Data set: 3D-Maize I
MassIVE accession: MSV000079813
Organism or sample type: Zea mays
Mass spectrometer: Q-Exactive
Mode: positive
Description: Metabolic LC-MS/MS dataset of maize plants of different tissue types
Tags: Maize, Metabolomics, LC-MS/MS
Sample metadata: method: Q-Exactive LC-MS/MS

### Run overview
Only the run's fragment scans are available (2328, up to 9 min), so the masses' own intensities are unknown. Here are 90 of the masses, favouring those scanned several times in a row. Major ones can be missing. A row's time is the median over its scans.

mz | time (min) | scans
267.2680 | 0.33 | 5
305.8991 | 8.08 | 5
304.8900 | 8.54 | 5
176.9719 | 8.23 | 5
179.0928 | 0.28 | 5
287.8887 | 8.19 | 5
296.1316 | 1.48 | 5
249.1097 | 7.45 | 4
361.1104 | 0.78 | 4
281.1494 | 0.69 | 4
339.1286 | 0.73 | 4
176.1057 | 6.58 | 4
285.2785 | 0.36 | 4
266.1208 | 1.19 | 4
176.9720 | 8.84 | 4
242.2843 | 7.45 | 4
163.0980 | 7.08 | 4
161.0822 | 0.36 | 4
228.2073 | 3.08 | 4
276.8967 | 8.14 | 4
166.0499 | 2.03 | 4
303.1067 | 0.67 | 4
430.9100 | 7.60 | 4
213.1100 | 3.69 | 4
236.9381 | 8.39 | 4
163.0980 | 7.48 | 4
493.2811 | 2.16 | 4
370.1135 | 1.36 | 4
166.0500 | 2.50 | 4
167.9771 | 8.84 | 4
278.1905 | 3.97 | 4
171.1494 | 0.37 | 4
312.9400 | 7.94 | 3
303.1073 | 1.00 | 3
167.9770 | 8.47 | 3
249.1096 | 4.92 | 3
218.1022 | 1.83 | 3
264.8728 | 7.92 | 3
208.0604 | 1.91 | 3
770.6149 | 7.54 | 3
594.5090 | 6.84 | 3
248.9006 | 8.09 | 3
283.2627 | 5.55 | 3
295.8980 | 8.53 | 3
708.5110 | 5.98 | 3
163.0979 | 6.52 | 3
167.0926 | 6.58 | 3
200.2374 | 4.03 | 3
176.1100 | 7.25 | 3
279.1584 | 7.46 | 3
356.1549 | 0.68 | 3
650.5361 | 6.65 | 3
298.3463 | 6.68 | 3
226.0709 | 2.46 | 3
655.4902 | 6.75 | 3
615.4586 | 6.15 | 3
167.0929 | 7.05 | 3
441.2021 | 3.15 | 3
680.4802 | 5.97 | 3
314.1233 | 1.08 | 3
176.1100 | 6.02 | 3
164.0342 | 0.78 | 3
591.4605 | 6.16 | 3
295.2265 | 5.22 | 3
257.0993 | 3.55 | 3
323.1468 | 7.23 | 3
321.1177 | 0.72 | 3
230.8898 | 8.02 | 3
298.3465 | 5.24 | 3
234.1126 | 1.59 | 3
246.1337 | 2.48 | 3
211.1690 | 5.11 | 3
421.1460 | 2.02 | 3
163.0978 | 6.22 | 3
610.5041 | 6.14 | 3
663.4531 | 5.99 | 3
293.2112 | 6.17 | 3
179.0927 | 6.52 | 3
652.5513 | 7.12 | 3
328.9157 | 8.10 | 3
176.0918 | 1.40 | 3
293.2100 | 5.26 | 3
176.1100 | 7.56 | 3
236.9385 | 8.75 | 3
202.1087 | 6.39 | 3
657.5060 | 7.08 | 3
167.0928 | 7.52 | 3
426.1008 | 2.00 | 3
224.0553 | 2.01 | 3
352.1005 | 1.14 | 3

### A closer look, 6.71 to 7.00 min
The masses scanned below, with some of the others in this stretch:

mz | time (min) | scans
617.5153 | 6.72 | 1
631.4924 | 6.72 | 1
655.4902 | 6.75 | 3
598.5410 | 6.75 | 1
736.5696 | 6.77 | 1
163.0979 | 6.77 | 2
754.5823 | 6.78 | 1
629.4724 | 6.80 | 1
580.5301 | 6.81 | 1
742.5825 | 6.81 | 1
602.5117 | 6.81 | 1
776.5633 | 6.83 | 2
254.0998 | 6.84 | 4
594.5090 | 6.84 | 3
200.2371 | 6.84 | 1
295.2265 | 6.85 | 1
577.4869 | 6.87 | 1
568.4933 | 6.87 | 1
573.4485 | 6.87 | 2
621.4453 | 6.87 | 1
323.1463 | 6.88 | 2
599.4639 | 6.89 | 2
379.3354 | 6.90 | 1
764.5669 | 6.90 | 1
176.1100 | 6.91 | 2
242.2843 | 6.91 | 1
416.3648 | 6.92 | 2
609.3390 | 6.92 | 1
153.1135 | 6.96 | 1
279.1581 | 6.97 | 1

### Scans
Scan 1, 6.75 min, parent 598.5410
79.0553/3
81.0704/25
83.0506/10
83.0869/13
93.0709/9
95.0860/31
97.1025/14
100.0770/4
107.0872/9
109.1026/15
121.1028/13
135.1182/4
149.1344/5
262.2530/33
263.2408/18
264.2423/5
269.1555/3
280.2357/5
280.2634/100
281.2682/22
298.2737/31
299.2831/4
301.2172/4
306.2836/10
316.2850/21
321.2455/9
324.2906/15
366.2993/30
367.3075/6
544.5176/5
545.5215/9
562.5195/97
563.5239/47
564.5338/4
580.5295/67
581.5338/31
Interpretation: A weak lead: Cer 36:1;O4, C36H71NO5, [M+H]+.
Peak formulas, by exact mass:
  580.5295 = C36H70NO4+
  562.5195 = C36H68NO3+
  324.2906 = C20H38NO2+
  316.2850 = C18H38NO3+
  298.2737 = C18H36NO2+
  280.2634 = C18H34NO+
  262.2530 = C18H32N+
  100.0770 = C5H10NO+
  95.0860 = C7H11+
  93.0709 = C7H9+
  81.0704 = C6H9+

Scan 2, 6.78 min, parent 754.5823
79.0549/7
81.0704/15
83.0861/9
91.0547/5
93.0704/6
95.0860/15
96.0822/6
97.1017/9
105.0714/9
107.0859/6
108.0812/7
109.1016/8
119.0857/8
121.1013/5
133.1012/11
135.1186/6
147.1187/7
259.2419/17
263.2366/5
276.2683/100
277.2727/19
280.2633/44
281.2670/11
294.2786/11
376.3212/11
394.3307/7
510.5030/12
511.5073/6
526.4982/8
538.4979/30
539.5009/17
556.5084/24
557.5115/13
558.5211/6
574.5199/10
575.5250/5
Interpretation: C43H80NO9+; most likely C43H79NO9 as [M+H]+. No structure assigned.
Peak formulas, by exact mass:
  574.5199 = C37H68NO3+
  557.5115 = C41H65+
  526.4982 = C36H64NO+
  510.5030 = C36H64N+
  376.3212 = C24H42NO2+
  280.2633 = C18H34NO+
  276.2683 = C19H34N+
  263.2366 = C18H31O+
  259.2419 = C19H31+
  133.1012 = C10H13+
  121.1013 = C9H13+
  119.0857 = C9H11+
  109.1016 = C8H13+
  108.0812 = C7H10N+
  107.0859 = C8H11+
  97.1017 = C7H13+
  95.0860 = C7H11+
  93.0704 = C7H9+
  91.0547 = C7H7+
  83.0861 = C6H11+
  81.0704 = C6H9+
  79.0549 = C6H7+

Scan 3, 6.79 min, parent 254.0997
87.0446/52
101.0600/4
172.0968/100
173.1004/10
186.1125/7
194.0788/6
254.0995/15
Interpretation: [M+Na]+ of C10H17NO5; best candidate, uncertain: 2-[acetyl(2-acetyloxyethyl)amino]ethyl acetate, CC(=O)OCCN(CCOC(C)=O)C(C)=O. Class: Carboxylic acids and derivatives.
Peak formulas, by exact mass:
  254.0995 = precursor
  194.0788 = C8H13NNaO3+
  186.1125 = C9H16NO3+
  172.0968 = C8H14NO3+
  101.0600 = C5H9O2+
  87.0446 = C4H7O2+
Possible structures for C10H17NO5 [M+Na]+ (probability):
  2-[acetyl(2-acetyloxyethyl)amino]ethyl acetate, CC(=O)OCCN(CCOC(C)=O)C(C)=O, p=0.65
  other, p=0.35

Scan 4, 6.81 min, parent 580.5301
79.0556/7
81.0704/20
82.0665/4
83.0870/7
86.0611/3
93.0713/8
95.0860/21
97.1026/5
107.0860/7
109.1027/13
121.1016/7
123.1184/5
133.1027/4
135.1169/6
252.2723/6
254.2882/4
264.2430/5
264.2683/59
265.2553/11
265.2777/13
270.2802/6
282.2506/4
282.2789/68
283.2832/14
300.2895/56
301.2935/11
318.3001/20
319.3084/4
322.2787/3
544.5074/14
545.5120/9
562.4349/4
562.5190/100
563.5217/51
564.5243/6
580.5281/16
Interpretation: Comes out with scan 1, and the two masses fit one molecule, C36H71NO5, as [M+H]+ there and [M+H-H2O]+ here. That would make the ion C36H70NO4+.
Peak formulas, by exact mass:
  580.5281 = precursor
  562.5190 = C36H68NO3+
  318.3001 = C18H40NO3+
  300.2895 = C18H38NO2+
  282.2789 = C18H36NO+
  270.2802 = C17H36NO+
  264.2683 = C18H34N+
  135.1169 = C10H15+
  121.1016 = C9H13+
  107.0860 = C8H11+
  95.0860 = C7H11+
  81.0704 = C6H9+

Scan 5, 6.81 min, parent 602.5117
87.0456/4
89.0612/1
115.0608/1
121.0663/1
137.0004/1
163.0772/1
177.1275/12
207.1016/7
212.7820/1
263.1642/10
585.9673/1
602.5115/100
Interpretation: Likely the lipid Cer 36:2;O3 (C36H69NO4, [M+Na]+). Another ion of the same compound would help confirm this.
Peak formulas, by exact mass:
  602.5115 = precursor
  263.1642 = C16H23O3+
  207.1016 = C12H15O3+
  177.1275 = C12H17O+

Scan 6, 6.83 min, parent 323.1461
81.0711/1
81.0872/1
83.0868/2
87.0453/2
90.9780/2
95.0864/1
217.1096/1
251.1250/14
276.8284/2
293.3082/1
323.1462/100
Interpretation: C15H24NaO6+; most likely C15H24O6 as [M+Na]+. No structure assigned.

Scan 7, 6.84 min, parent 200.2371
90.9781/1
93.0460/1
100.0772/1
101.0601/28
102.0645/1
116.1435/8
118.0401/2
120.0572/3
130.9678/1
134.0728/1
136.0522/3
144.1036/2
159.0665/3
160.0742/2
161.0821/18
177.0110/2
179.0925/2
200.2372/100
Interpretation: Fragments with one fitting formula: 116.1435 C7H18N+.

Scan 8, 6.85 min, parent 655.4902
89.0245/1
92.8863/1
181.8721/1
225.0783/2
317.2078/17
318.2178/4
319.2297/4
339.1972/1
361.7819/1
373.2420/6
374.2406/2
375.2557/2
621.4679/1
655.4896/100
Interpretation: Best ion formula, uncertain: C39H68NaO6+. A better scan would help confirm this.

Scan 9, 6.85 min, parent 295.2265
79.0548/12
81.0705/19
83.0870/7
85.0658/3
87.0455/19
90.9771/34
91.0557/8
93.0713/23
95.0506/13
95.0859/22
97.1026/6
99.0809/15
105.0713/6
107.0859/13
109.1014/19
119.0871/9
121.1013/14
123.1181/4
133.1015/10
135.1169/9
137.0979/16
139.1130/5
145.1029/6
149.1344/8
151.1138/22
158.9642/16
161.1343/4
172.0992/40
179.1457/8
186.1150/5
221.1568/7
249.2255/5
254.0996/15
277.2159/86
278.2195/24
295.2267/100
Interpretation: The ion is C18H31O3+.

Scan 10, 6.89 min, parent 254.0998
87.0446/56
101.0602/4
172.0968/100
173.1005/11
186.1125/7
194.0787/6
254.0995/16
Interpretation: [M+Na]+ of C10H17NO5; best candidate, uncertain: 2-[acetyl(2-acetyloxyethyl)amino]ethyl acetate, CC(=O)OCCN(CCOC(C)=O)C(C)=O. Class: Carboxylic acids and derivatives.
Peak formulas, by exact mass:
  254.0995 = precursor
  194.0787 = C8H13NNaO3+
  186.1125 = C9H16NO3+
  172.0968 = C8H14NO3+
  101.0602 = C5H9O2+
  87.0446 = C4H7O2+
Possible structures for C10H17NO5 [M+Na]+ (probability):
  2-[acetyl(2-acetyloxyethyl)amino]ethyl acetate, CC(=O)OCCN(CCOC(C)=O)C(C)=O, p=0.65
  other, p=0.35

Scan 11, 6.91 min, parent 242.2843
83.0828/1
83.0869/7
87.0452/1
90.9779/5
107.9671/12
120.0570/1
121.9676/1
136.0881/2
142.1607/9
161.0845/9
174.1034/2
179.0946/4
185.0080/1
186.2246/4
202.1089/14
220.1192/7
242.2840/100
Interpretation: Best ion formula, uncertain: C16H36N+.

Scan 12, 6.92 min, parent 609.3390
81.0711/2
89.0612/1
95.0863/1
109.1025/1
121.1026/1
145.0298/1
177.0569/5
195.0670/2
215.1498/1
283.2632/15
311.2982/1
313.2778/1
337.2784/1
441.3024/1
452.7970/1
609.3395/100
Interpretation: Best ion formula, uncertain: C34H50NaO8+. A better scan would help confirm this.
Peak formulas, by exact mass:
  609.3395 = precursor
  441.3024 = C28H41O4+
  283.2632 = C18H35O2+
  145.0298 = C9H5O2+
  95.0863 = C7H11+

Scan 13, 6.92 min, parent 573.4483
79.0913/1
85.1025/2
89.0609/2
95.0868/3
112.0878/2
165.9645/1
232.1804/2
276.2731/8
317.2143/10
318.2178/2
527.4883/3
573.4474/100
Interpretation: Best ion formula, uncertain: C34H62NaO5+. A better scan would help confirm this.

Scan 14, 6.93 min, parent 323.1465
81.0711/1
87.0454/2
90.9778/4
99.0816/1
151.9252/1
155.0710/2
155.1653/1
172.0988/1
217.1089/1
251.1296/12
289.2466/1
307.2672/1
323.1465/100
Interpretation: Best ion formula, uncertain: C15H24NaO6+.
Peak formulas, by exact mass:
  323.1465 = precursor
  251.1296 = C14H19O4+
  155.0710 = C8H11O3+
  99.0816 = C6H11O+
Possible structures for C15H24O6 [M+Na]+ (probability):
  2-[2-(2-prop-2-enoyloxypropoxy)propoxy]propyl prop-2-enoate, C=CC(=O)OCC(C)OCC(C)OCC(C)OC(=O)C=C, p=0.17
  3-[3-(3-prop-2-enoyloxypropoxy)propoxy]propyl prop-2-enoate, C=CC(=O)OCCCOCCCOCCCOC(=O)C=C, p=0.05
  C=CC(=O)OCCOC(=O)CCCCCCCCC(=O)O (in silico), p=0.05
  8-oxo-8-(4-prop-2-enoyloxybutoxy)octanoic acid, C=CC(=O)OCCCCOC(=O)CCCCCCC(=O)O, p=0.04
  C=CC(=O)OC(C)COCC(C)OCC(C)OC(=O)C=C, p=0.04
  other, p=0.65

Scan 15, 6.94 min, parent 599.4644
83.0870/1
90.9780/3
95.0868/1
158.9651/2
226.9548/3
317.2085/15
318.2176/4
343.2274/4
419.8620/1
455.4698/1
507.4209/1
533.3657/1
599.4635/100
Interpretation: Best ion formula, uncertain: C36H64NaO5+. A better scan would help confirm this.
Peak formulas, by exact mass:
  599.4635 = precursor
  317.2085 = C18H30NaO3+

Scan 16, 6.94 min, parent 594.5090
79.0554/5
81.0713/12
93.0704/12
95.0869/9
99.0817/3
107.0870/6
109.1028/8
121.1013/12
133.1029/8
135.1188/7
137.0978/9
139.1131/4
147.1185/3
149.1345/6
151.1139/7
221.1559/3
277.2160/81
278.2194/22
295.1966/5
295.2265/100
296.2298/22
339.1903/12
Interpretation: Best ion formula, uncertain: C36H68NO5+. Another ion of the same compound would help confirm this.
Peak formulas, by exact mass:
  295.2265 = C18H31O3+
  277.2160 = C18H29O2+
  121.1013 = C9H13+
  93.0704 = C7H9+
  79.0554 = C6H7+

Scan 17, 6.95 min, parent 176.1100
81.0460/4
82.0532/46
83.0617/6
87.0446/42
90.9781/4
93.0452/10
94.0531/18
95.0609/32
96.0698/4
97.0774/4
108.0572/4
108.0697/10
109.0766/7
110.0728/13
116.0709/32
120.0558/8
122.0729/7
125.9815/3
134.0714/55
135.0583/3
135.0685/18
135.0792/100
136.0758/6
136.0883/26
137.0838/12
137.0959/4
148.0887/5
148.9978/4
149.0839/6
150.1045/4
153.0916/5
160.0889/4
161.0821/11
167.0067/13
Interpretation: Not annotated.

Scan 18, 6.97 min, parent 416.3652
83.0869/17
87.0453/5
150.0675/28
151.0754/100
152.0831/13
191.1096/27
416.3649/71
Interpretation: Formula candidates: C24H51NO2P+, score 0.11.

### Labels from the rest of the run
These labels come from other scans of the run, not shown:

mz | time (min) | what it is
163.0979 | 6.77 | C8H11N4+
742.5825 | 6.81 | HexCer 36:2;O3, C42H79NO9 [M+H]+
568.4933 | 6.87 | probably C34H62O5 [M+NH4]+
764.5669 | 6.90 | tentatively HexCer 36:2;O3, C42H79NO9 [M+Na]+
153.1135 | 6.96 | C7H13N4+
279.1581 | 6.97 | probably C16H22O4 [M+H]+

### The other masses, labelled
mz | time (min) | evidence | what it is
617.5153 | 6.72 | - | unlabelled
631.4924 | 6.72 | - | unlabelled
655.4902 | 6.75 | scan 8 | tentatively C39H68NaO6+
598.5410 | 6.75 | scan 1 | tentatively Cer 36:1;O4, C36H71NO5 [M+H]+
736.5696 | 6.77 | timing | probably [M+H-H2O]+ of the molecule that gives 754.5823 (C43H79NO9)
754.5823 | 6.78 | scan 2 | probably C43H79NO9 [M+H]+
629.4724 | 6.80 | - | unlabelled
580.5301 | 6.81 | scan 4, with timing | probably [M+H]+ of the molecule that gives 602.5117 (likely Cer 36:2;O3)
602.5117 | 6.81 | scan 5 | likely Cer 36:2;O3, C36H69NO4 [M+Na]+
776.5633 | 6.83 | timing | probably [M+Na]+ of the molecule that gives 754.5823 (C43H79NO9)
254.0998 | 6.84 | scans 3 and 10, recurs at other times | tentatively 2-[acetyl(2-acetyloxyethyl)amino]ethyl acetate, C10H17NO5 [M+Na]+, usually a lab contaminant (perhaps background, or a peak's tail)
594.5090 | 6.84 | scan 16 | tentatively C36H68NO5+
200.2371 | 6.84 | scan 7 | unlabelled
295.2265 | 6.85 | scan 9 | probably C18H31O3+
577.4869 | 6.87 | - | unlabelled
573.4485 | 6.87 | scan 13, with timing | probably [M+Na]+ of the molecule that gives 568.4933 (C34H62O5)
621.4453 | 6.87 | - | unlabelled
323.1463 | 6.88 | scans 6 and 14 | probably C15H24O6 [M+Na]+
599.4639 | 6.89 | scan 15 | tentatively C36H64NaO5+
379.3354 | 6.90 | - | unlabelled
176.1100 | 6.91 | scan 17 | unlabelled
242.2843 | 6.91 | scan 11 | tentatively C16H36N+
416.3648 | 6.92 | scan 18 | unlabelled
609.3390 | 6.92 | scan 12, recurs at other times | tentatively C34H50NaO8+ (perhaps background, or a peak's tail)

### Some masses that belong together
- At 6.78 min, 3 masses probably come from one molecule, C43H79NO9: 754.5823 [M+H]+, 776.5633 [M+Na]+ and 736.5696 [M+H-H2O]+.
- At 6.81 min, 2 masses probably come from one molecule, likely Cer 36:2;O3 (C36H69NO4): 602.5117 [M+Na]+ and 580.5301 [M+H]+.
- At 6.87 min, 2 masses probably come from one molecule, C34H62O5: 568.4933 [M+NH4]+ and 573.4485 [M+Na]+.